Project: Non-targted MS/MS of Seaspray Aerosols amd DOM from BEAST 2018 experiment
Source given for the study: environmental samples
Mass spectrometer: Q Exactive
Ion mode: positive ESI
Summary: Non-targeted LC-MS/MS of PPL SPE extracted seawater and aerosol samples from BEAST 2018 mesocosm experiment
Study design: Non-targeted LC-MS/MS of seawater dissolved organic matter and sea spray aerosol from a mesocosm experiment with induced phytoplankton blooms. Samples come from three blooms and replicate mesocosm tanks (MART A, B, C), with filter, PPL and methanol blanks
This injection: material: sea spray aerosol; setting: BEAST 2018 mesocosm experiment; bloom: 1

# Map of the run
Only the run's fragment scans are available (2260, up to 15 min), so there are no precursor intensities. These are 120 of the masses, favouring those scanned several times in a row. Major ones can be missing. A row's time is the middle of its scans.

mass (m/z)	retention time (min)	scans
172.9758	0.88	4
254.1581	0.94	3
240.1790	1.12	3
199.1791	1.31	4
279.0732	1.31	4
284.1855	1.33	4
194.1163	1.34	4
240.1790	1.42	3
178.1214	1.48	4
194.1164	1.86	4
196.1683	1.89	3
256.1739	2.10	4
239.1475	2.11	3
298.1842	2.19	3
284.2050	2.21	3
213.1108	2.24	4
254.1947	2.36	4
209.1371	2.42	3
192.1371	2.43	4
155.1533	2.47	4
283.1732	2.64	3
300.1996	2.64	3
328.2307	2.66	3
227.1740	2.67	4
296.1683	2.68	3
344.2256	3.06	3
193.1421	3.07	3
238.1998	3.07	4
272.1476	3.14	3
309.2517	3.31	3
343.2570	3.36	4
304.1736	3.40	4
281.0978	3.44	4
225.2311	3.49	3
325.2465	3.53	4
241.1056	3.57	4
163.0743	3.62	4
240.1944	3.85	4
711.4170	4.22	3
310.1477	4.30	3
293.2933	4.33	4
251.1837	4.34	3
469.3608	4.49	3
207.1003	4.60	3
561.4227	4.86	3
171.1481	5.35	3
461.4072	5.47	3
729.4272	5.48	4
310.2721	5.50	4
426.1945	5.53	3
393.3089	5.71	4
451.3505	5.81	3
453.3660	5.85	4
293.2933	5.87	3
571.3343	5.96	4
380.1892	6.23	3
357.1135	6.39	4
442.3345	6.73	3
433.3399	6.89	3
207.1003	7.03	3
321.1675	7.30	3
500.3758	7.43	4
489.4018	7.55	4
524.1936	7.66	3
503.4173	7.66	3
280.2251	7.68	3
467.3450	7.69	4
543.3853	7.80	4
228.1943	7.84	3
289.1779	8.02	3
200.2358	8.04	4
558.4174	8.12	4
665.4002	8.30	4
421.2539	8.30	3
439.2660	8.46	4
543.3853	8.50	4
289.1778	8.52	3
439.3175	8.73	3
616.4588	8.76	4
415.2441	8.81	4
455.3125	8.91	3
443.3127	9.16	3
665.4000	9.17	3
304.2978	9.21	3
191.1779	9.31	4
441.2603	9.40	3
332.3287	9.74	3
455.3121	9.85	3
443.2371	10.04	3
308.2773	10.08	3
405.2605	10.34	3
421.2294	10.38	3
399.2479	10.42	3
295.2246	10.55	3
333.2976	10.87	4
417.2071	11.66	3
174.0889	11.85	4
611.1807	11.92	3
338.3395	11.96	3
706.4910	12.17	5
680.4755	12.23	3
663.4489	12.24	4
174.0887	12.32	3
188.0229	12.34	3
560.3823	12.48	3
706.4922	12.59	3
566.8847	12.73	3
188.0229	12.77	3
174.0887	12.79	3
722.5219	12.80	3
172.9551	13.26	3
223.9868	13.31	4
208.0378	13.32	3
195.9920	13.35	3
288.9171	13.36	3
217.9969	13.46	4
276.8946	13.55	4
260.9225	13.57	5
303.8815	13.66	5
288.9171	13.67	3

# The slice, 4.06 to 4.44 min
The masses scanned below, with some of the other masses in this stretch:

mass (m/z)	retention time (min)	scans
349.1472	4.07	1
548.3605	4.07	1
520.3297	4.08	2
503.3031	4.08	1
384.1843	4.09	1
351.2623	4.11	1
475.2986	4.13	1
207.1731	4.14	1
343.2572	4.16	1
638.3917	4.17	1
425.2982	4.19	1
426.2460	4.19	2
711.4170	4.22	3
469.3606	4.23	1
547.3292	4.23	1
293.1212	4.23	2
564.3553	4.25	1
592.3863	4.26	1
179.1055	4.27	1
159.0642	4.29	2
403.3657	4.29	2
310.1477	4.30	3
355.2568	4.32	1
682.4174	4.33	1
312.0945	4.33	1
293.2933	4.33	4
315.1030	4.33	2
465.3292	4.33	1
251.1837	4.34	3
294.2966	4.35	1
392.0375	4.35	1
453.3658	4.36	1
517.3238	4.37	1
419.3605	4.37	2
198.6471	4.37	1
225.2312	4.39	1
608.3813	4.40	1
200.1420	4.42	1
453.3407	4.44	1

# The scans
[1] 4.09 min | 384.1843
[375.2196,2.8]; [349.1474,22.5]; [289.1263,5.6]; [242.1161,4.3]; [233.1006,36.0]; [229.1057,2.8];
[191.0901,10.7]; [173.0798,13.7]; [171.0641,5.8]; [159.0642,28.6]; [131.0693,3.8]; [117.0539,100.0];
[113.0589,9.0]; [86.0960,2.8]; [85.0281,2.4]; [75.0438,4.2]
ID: Likely formula C15H26O10 ([M+NH4]+, ion C15H30NO10+). Estimated probability 1.00. Class: Glycerolipids.
Annotated peaks:
349.1474: C15H25O9+ loss of H2O + NH3
289.1263: C13H21O7+
233.1006: C10H17O6+ loss of C5H13NO4
191.0901: C8H15O5+ loss of C7H15NO5
173.0798: C8H13O4+
171.0641: C8H11O4+
159.0642: C7H11O4+
117.0539: C5H9O3+
113.0589: C6H9O2+
75.0438: C3H7O2+
Possible structures for C15H26O10 [M+NH4]+ (probability):
13% CC(=O)OCC(O)COCC(COCC(O)COC(C)=O)OC(C)=O
87% none of these

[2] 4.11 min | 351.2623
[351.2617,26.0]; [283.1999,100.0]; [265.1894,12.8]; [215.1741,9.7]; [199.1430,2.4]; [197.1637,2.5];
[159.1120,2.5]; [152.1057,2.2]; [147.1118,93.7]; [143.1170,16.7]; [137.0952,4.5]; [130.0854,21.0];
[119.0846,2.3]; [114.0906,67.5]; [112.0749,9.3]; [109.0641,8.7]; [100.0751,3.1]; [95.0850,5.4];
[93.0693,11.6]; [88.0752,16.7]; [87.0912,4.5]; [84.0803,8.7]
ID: Losses from the precursor: C5H8 to 283.1999. Tentative formulas, best first: C20H35N2O3+, score 0.63. The first would be C20H34N2O3 as [M+H]+. Under C20H35N2O3+: fragments: 283.1999 C15H27N2O3+, 265.1894 C15H25N2O2+, 215.1741 C11H23N2O2+, 147.1118 C6H15N2O2+, 143.1170 C7H15N2O+, 137.0952 C9H13O+, 130.0854 C6H12NO2+, 114.0906 C6H12NO+, 112.0749 C6H10NO+, 109.0641 C7H9O+, 95.0850 C7H11+, 93.0693 C7H9+, 88.0752 C4H10NO+, 87.0912 C4H11N2+, 84.0803 C5H10N+. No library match.

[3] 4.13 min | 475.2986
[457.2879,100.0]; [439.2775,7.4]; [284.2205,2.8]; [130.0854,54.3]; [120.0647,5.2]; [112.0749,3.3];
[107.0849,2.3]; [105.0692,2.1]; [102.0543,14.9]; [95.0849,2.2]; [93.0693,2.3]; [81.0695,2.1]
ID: Tentative composition C23H43N2O8+. Estimated probability 0.64.
Annotated peaks:
457.2879: C23H41N2O7+ loss of H2O
439.2775: C23H39N2O6+ loss of 2 H2O
130.0854: C6H12NO2+
120.0647: C4H10NO3+
102.0543: C4H8NO2+

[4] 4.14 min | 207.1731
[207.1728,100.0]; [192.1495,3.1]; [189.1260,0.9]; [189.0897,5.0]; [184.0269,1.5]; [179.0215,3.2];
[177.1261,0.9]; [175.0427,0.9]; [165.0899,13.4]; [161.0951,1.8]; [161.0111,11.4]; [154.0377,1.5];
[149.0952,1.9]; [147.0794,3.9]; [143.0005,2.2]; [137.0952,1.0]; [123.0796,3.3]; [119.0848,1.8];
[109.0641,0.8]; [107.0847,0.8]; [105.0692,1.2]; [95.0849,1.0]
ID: Tentative composition C14H23O+. This spectrum alone may not be enough to confirm it.

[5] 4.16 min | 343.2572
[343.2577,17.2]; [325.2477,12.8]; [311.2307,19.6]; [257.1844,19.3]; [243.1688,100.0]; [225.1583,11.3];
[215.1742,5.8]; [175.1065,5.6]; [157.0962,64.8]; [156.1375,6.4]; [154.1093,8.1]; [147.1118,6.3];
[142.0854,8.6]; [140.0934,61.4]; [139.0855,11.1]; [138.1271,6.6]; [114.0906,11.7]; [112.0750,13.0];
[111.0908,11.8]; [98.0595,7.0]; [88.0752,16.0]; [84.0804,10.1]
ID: Tentative composition C18H35N2O4+. Estimated probability 0.77.
Annotated peaks:
343.2577: precursor
311.2307: C17H31N2O3+ loss of CH4O
257.1844: C13H25N2O3+ loss of C5H10O
243.1688: C12H23N2O3+ loss of C6H12O
225.1583: C12H21N2O2+ loss of C6H14O2
215.1742: C11H23N2O2+ loss of C7H12O2
175.1065: C7H15N2O3+ loss of C11H20O
157.0962: C7H13N2O2+ loss of C11H22O2
156.1375: C9H18NO+ loss of C9H17NO3
147.1118: C6H15N2O2+ loss of C12H20O2
142.0854: C7H12NO2+
139.0855: C7H11N2O+
138.1271: C9H16N+
114.0906: C6H12NO+
112.0750: C6H10NO+
111.0908: C6H11N2+
98.0595: C5H8NO+
88.0752: C4H10NO+
84.0804: C5H10N+

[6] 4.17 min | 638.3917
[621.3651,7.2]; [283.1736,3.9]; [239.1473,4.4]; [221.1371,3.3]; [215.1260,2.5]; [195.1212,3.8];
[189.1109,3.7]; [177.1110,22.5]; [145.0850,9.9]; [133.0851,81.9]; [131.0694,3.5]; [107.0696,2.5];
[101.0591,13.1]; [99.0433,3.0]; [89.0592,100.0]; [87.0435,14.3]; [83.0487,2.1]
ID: Likely formula C27H56O15 ([M+NH4]+, ion C27H60NO15+). Estimated probability 0.96. Class: Glycerolipids.
Annotated peaks:
621.3651: C27H57O15+ loss of NH3
239.1473: C10H23O6+
177.1110: C8H17O4+
145.0850: C7H13O3+
133.0851: C6H13O3+
101.0591: C5H9O2+
89.0592: C4H9O2+
87.0435: C4H7O2+
Possible structures for C27H56O15 [M+NH4]+ (probability):
11% OCCOCCOCCOCCOCCOCCOCCOCCOCCOCCOCCOCOCCOCCO
10% OCCOCCOCCOCCOCCOCCOCC(O)COCCOCCOCCOCCOCCOCCO (in silico)
79% none of these

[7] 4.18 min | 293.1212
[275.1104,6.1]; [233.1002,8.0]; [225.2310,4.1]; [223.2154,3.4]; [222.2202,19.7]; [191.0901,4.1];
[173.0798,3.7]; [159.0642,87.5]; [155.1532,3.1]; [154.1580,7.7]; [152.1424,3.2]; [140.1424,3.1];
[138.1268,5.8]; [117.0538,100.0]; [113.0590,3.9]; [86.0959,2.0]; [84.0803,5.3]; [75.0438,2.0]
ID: Likely formula C12H20O8 ([M+H]+, ion C12H21O8+). Estimated probability 0.97. Class: Glycerolipids.
Annotated peaks:
275.1104: C12H19O7+ loss of H2O
233.1002: C10H17O6+ loss of C2H4O2
191.0901: C8H15O5+ loss of C4H6O3
159.0642: C7H11O4+ loss of C5H10O4
117.0538: C5H9O3+ loss of C7H12O5
Possible structures for C12H20O8 [M+H]+ (probability):
18% [3-(2,3-diacetyloxypropoxy)-2-hydroxypropyl] acetate, CC(=O)OCC(O)COCC(COC(C)=O)OC(C)=O
15% CC(=O)OCC(COCC(CO)OC(C)=O)OC(C)=O
10% [2-(2,3-diacetyloxypropoxy)-3-hydroxypropyl] acetate, CC(=O)OCC(CO)OCC(COC(C)=O)OC(C)=O
57% none of these

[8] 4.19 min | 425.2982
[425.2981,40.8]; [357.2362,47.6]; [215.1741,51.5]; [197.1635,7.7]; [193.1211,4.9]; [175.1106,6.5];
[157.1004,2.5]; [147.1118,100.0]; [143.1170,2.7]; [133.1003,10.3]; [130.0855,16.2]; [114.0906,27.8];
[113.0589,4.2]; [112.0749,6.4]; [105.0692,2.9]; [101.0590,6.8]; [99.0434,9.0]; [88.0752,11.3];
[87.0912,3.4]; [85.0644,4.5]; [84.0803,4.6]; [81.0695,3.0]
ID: Likely formula C23H40N2O5 ([M+H]+, ion C23H41N2O5+). Estimated probability 0.79.
Annotated peaks:
425.2981: precursor
357.2362: C18H33N2O5+ loss of C5H8
215.1741: C11H23N2O2+
197.1635: C11H21N2O+
193.1211: C12H17O2+
175.1106: C12H15O+
147.1118: C6H15N2O2+
133.1003: C10H13+
130.0855: C6H12NO2+
114.0906: C6H12NO+
113.0589: C6H9O2+
112.0749: C6H10NO+
101.0590: C5H9O2+
99.0434: C5H7O2+
88.0752: C4H10NO+
85.0644: C5H9O+
84.0803: C5H10N+

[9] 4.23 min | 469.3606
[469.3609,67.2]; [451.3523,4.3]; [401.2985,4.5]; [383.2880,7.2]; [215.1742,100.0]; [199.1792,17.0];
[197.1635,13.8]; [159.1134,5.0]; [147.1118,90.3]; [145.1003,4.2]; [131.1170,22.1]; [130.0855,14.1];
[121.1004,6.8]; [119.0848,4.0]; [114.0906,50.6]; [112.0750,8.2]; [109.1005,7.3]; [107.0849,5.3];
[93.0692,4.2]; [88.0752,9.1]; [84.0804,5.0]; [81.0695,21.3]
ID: Likely formula C26H48N2O5 ([M+H]+, ion C26H49N2O5+). Estimated probability 0.92.
Annotated peaks:
469.3609: precursor
401.2985: C21H41N2O5+ loss of C5H8
383.2880: C21H39N2O4+ loss of C5H10O
215.1742: C11H23N2O2+
199.1792: C11H23N2O+
197.1635: C11H21N2O+
147.1118: C6H15N2O2+
145.1003: C11H13+
131.1170: C6H15N2O+
130.0855: C6H12NO2+
121.1004: C9H13+
119.0848: C9H11+
114.0906: C6H12NO+
112.0750: C6H10NO+
109.1005: C8H13+
107.0849: C8H11+
93.0692: C7H9+
88.0752: C4H10NO+
84.0804: C5H10N+
81.0695: C6H9+

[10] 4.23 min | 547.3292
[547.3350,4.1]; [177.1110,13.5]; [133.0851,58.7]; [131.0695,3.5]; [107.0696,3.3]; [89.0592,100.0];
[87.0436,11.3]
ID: Likely dodecaethylene glycol, OCCOCCOCCOCCOCCOCCOCCOCCOCCOCCOCCOCCO (C24H50O13, [M+H]+). Estimated probability 0.84. Class: Organooxygen compounds.
Annotated peaks:
547.3350: precursor
177.1110: C8H17O4+ (piece *CCOCCOCCOCCO)
133.0851: C6H13O3+ (piece *CCOCCOCCO)
89.0592: C4H9O2+ (piece *CCOCCO)
87.0436: C4H7O2+
Possible structures for C24H50O13 [M+H]+ (probability):
84% dodecaethylene glycol, OCCOCCOCCOCCOCCOCCOCCOCCOCCOCCOCCOCCO
16% none of these

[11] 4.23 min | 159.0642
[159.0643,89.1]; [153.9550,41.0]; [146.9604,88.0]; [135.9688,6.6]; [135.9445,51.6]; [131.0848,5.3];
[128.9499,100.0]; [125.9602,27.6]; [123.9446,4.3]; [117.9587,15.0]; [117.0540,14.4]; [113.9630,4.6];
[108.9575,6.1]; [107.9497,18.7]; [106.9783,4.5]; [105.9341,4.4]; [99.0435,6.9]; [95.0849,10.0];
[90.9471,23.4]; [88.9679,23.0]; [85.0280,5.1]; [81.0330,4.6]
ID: Reads as inorganic or metal-containing ion. Estimated probability 0.80.

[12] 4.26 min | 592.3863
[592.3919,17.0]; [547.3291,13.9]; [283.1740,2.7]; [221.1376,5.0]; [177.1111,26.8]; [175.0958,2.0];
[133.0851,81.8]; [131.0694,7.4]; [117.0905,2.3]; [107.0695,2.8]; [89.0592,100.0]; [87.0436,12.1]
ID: Likely formula C26H54O13 ([M+NH4]+, ion C26H58NO13+). Estimated probability 0.77. Class: Organooxygen compounds.
Annotated peaks:
592.3919: precursor
547.3291: C24H51O13+ loss of C2H7N
221.1376: C10H21O5+
177.1111: C8H17O4+
133.0851: C6H13O3+
131.0694: C6H11O3+
89.0592: C4H9O2+
87.0436: C4H7O2+
Possible structures for C26H54O13 [M+NH4]+ (probability):
43% CCOCCOCCOCCOCCOCCOCCOCCOCCOCCOCCOCCOCCO
5% OCCOCCOCCOCCOCCOCCCCOCCOCCOCCOCCOCCOCCO
52% none of these

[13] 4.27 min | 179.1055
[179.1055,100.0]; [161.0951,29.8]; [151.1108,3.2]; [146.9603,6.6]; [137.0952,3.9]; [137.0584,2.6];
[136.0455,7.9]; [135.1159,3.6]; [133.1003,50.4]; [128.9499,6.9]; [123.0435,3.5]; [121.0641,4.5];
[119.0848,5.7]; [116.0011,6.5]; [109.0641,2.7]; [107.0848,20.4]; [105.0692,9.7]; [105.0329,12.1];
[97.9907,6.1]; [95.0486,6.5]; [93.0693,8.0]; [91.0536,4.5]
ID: Likely formula C11H14O2 ([M+H]+, ion C11H15O2+). Estimated probability 0.75.
Annotated peaks:
179.1055: precursor
161.0951: C11H13O+ loss of H2O
151.1108: C10H15O+ loss of CO
137.0952: C9H13O+ loss of C2H2O
137.0584: C8H9O2+ loss of C3H6
135.1159: C10H15+ loss of CO2
133.1003: C10H13+ loss of CH2O2
123.0435: C7H7O2+ loss of C4H8
121.0641: C8H9O+ loss of C3H6O
119.0848: C9H11+ loss of C2H4O2
109.0641: C7H9O+ loss of C4H6O
107.0848: C8H11+ loss of C3H4O2
105.0692: C8H9+ loss of C3H6O2
105.0329: C7H5O+ loss of C4H10O
95.0486: C6H7O+ loss of C5H8O
93.0693: C7H9+ loss of C4H6O2
91.0536: C7H7+ loss of C4H8O2
Possible structures (probability):
19% Loliolide, CC1(C)CC(O)CC2(C)OC(=O)C=C12 as [M+H-H2O]+
4% 4a,7-dimethyl-6,8a-dihydro-5H-chromen-2-one, CC1=CC2OC(=O)C=CC2(C)CC1 as [M+H]+
77% none of these

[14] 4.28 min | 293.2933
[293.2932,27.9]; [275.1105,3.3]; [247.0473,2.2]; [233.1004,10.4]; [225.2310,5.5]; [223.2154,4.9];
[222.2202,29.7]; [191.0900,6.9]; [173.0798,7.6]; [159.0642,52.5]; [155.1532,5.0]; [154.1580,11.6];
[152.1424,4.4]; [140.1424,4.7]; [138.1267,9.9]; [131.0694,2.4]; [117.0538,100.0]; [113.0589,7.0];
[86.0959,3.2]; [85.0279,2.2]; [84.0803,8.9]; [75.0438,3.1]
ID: Small ions: 154.1580 C10H20N+, 138.1267 C9H16N+, 84.0803 C5H10N+. No confident formula. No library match.

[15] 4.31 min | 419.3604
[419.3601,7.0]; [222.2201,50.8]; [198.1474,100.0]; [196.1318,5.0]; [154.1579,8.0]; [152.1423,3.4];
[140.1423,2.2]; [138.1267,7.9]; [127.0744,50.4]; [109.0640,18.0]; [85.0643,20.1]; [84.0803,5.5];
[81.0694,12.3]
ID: Formula C26H46N2O2 ([M+H]+), rings plus double bonds: 5. No structure assigned.
Annotated peaks:
419.3601: precursor
222.2201: C15H28N+ loss of C11H19NO2
198.1474: C11H20NO2+
196.1318: C11H18NO2+
154.1579: C10H20N+
138.1267: C9H16N+
127.0744: C7H11O2+
109.0640: C7H9O+
85.0643: C5H9O+
84.0803: C5H10N+
81.0694: C6H9+

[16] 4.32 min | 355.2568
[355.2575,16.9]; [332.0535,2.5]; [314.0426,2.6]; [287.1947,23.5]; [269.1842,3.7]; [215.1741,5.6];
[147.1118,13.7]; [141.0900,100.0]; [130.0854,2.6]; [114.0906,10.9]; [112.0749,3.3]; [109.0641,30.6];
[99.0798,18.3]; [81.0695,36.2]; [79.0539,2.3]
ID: Likely formula C19H34N2O4 ([M+H]+, ion C19H35N2O4+). Estimated probability 0.96.
Annotated peaks:
355.2575: precursor
287.1947: C14H27N2O4+ loss of C5H8
215.1741: C11H23N2O2+ loss of C8H12O2
147.1118: C6H15N2O2+
141.0900: C8H13O2+
114.0906: C6H12NO+
109.0641: C7H9O+
99.0798: C6H11O+
81.0695: C6H9+

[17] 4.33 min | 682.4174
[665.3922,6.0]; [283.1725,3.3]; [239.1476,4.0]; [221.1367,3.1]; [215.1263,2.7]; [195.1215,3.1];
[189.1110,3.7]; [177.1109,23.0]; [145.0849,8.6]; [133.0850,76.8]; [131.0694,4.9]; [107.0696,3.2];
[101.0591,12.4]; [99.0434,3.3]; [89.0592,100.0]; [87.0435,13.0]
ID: Likely formula C29H60O16 ([M+NH4]+, ion C29H64NO16+). Estimated probability 0.79.
Annotated peaks:
665.3922: C29H61O16+ loss of NH3
239.1476: C10H23O6+
177.1109: C8H17O4+
145.0849: C7H13O3+
133.0850: C6H13O3+
131.0694: C6H11O3+
101.0591: C5H9O2+
89.0592: C4H9O2+
87.0435: C4H7O2+
Possible structures for C29H60O16 [M+NH4]+ (probability):
9% OCCOCCOCCOCCOCCOCCOCCOCC(O)COCCOCCOCCOCCOCCOCCO (in silico)
5% COC(O)COCCOCCOCCOCCOCCOCCOCCOCCOCCOCCOCCOCCOCCO
3% OCCOCCOCCOCCOCCOCCOCC(O)CC(O)COCCOCCOCCOCCOCCOCCO (in silico)
83% none of these

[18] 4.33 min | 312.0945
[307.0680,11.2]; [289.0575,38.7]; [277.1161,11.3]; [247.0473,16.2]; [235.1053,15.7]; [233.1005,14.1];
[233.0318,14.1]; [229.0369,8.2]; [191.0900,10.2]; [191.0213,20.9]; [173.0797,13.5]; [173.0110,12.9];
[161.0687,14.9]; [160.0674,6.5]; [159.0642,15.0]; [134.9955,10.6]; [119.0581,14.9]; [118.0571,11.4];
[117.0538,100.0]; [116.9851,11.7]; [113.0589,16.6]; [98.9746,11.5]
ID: Small ions: 173.0797 C8H13O4+, 159.0642 C7H11O4+, 117.0538 C5H9O3+, 113.0589 C6H9O2+. No confident formula. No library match.

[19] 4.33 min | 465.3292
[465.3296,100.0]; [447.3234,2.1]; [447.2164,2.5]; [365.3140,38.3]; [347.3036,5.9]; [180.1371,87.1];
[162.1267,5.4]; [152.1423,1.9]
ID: Formula only (level 4): ion C26H45N2O5+; adduct uncertain.
Annotated peaks:
465.3296: precursor
365.3140: C22H41N2O2+ loss of C4H4O3
347.3036: C22H39N2O+ loss of C4H6O4
180.1371: C11H18NO+
162.1267: C11H16N+

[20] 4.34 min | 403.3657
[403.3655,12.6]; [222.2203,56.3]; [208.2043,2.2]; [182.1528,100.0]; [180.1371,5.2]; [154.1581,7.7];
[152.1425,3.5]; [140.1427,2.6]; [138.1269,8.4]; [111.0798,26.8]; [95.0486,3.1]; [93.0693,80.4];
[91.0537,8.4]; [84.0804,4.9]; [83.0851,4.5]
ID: Tentative composition C26H47N2O+. Estimated probability 0.64.
Annotated peaks:
403.3655: precursor
222.2203: C15H28N+ loss of C11H19NO
182.1528: C11H20NO+
180.1371: C11H18NO+
154.1581: C10H20N+
138.1269: C9H16N+
111.0798: C7H11O+
93.0693: C7H9+
91.0537: C7H7+
84.0804: C5H10N+
83.0851: C6H11+

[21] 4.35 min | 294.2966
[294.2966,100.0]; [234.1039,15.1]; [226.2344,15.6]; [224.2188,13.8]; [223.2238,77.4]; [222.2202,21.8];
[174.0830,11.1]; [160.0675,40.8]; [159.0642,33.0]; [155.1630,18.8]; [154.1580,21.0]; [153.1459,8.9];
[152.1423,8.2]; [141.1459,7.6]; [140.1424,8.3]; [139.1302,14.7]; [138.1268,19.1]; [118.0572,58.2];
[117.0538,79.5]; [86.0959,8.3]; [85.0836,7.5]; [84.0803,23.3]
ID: Losses from the precursor: C5H8 to 226.2344. Small ions: 86.0959 C5H12N+, 84.0803 C5H10N+. Possible markers: 84.0803 (lysine or pipecolate immonium). No confident formula. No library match.

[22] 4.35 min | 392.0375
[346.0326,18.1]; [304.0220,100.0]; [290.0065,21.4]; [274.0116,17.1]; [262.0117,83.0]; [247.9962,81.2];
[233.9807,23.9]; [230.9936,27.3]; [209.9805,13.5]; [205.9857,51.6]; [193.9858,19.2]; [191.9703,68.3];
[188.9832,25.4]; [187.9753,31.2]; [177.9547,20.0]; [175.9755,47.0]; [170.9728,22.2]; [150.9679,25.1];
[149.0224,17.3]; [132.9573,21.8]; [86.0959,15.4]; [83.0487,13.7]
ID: Reads as iron adduct ion (FeC13H20O10+). Estimated probability 0.78.

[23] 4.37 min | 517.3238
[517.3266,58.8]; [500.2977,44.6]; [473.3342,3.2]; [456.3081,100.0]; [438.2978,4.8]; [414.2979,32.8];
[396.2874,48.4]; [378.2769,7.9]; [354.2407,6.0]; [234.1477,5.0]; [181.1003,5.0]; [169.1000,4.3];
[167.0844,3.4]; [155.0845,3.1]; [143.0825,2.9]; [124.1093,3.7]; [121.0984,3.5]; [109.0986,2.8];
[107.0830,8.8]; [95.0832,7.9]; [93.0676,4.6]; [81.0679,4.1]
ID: The ion is C29H45N2O6+. Estimated probability 0.99.
Annotated peaks:
517.3266: precursor
500.2977: C29H42NO6+ loss of NH3
456.3081: C28H42NO4+ loss of CH3NO2
438.2978: C28H40NO3+ loss of CH5NO3
414.2979: C26H40NO3+ loss of C3H5NO3
396.2874: C26H38NO2+ loss of C3H7NO4
378.2769: C26H36NO+ loss of C3H9NO5
354.2407: C23H32NO2+ loss of C6H13NO4
234.1477: C14H20NO2+
181.1003: C14H13+
169.1000: C13H13+

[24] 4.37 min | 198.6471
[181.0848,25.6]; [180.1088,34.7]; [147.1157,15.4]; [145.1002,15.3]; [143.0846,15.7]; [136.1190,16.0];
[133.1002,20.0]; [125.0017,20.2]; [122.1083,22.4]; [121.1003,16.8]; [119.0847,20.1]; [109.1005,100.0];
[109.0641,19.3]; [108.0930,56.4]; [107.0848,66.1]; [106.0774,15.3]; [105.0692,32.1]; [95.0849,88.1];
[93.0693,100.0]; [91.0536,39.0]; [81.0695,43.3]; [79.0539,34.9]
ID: No confident formula. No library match.

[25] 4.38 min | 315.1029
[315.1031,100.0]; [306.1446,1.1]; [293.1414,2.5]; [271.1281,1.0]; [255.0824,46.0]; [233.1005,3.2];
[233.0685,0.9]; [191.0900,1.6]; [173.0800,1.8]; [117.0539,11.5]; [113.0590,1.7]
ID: Likely formula C12H20O8 ([M+Na]+, ion C12H20NaO8+). Estimated probability 0.99. Class: Glycerolipids.
Annotated peaks:
315.1031: precursor
255.0824: C10H16NaO6+ loss of C2H4O2
233.1005: C10H17O6+ loss of C2H3NaO2
173.0800: C8H13O4+ loss of C4H7NaO4
117.0539: C5H9O3+ loss of C7H11NaO5
Possible structures for C12H20O8 [M+Na]+ (probability):
33% [3-(2,3-diacetyloxypropoxy)-2-hydroxypropyl] acetate, CC(=O)OCC(O)COCC(COC(C)=O)OC(C)=O
16% CC(=O)OCC(COCC(CO)OC(C)=O)OC(C)=O
9% [2-(2,3-diacetyloxypropoxy)-3-hydroxypropyl] acetate, CC(=O)OCC(CO)OCC(COC(C)=O)OC(C)=O
3% [3-acetyloxy-2-(2-acetyloxy-1-methoxyethoxy)propyl] acetate, COC(COC(C)=O)OC(COC(C)=O)COC(C)=O
39% none of these

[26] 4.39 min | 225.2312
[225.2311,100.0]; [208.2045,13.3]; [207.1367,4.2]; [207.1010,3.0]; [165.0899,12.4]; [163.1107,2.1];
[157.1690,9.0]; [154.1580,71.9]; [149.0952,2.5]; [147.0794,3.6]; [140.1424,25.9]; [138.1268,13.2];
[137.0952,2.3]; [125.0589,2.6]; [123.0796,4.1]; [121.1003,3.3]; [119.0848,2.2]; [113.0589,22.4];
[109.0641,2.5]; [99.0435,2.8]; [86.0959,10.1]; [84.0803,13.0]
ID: Likely formula C14H28N2 ([M+H]+, ion C14H29N2+). Estimated probability 0.91.
Annotated peaks:
225.2311: precursor
208.2045: C14H26N+ loss of NH3
157.1690: C9H21N2+ loss of C5H8
154.1580: C10H20N+ loss of C4H9N
140.1424: C9H18N+ loss of C5H11N
138.1268: C9H16N+ loss of C5H13N
121.1003: C9H13+
86.0959: C5H12N+ loss of C9H17N
84.0803: C5H10N+ loss of C9H19N

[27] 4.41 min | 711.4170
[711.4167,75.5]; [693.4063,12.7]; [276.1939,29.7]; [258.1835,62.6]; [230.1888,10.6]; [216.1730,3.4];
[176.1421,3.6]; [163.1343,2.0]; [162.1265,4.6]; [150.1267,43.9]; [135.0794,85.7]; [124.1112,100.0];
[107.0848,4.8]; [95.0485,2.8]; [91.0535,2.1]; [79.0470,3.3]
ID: Losses from the precursor: H2O to 693.4063. Tentative formulas, best first: C40H59N2O9+, score 0.55. The first would be C40H58N2O9 as [M+H]+. Under C40H59N2O9+: fragments: 693.4063 C40H57N2O8+, 276.1939 C17H26NO2+, 258.1835 C17H24NO+, 230.1888 C16H24N+, 162.1265 C11H16N+, 150.1267 C10H16N+, 135.0794 C9H11O+, 124.1112 C8H14N+, 107.0848 C8H11+. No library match.

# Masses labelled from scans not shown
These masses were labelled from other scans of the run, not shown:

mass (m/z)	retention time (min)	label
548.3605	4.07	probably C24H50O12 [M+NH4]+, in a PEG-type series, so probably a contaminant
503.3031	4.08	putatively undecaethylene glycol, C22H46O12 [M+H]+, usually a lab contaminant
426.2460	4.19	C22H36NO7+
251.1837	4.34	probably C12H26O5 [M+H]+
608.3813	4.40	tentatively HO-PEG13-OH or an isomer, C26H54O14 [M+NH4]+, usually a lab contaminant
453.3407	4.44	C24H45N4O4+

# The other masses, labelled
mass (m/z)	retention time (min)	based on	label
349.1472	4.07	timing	probably [M+H-H2O]+ of the molecule that gives 384.1843 (C15H26O10)
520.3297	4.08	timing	probably [M+NH4]+ of the molecule that gives 503.3031 (putatively undecaethylene glycol), usually a lab contaminant
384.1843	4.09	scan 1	probably C15H26O10 [M+NH4]+
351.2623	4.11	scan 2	no label
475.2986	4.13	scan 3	tentatively C23H43N2O8+
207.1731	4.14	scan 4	tentatively C14H23O+
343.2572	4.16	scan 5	tentatively C18H35N2O4+
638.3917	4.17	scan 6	probably C27H56O15 [M+NH4]+, in a PEG-type series, so probably a contaminant
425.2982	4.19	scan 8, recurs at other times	probably C23H40N2O5 [M+H]+ (perhaps background, or a peak's tail)
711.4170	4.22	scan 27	no label
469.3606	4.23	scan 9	probably C26H48N2O5 [M+H]+
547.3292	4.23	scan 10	likely dodecaethylene glycol, C24H50O13 [M+H]+, usually a lab contaminant
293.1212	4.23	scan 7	probably C12H20O8 [M+H]+
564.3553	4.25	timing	probably [M+NH4]+ of the molecule that gives 547.3292 (likely dodecaethylene glycol), usually a lab contaminant
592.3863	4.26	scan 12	probably C26H54O13 [M+NH4]+, in a PEG-type series, so probably a contaminant
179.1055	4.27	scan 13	probably C11H14O2 [M+H]+
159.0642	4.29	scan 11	probably an inorganic or metal-containing ion
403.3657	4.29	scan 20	tentatively C26H47N2O+
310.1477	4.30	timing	probably [M+NH4]+ of the molecule that gives 293.1212 (C12H20O8)
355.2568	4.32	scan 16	probably C19H34N2O4 [M+H]+
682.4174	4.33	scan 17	probably C29H60O16 [M+NH4]+, in a PEG-type series, so probably a contaminant
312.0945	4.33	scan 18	no label
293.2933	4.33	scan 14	no label
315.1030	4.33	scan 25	probably C12H20O8 [M+Na]+
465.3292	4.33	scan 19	C26H45N2O5+
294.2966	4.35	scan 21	no label
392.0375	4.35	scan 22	probably an iron adduct ion
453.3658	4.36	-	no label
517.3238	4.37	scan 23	C29H45N2O6+
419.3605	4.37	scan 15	probably C26H46N2O2 [M+H]+
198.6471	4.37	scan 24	no label
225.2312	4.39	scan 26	probably C14H28N2 [M+H]+
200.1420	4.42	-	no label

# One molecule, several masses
- At 4.08 min, 2 masses probably come from one molecule, putatively undecaethylene glycol (C22H46O12), usually a lab contaminant: 503.3031 [M+H]+ and 520.3297 [M+NH4]+.
- At 4.09 min, 2 masses probably come from one molecule, C15H26O10: 384.1843 [M+NH4]+ and 349.1472 [M+H-H2O]+.
- At 4.23 min, 2 masses probably come from one molecule, likely dodecaethylene glycol (C24H50O13), usually a lab contaminant: 547.3292 [M+H]+ and 564.3553 [M+NH4]+.
- At 4.23 min, 2 masses probably come from one molecule, C12H20O8: 293.1212 [M+H]+ and 310.1477 [M+NH4]+.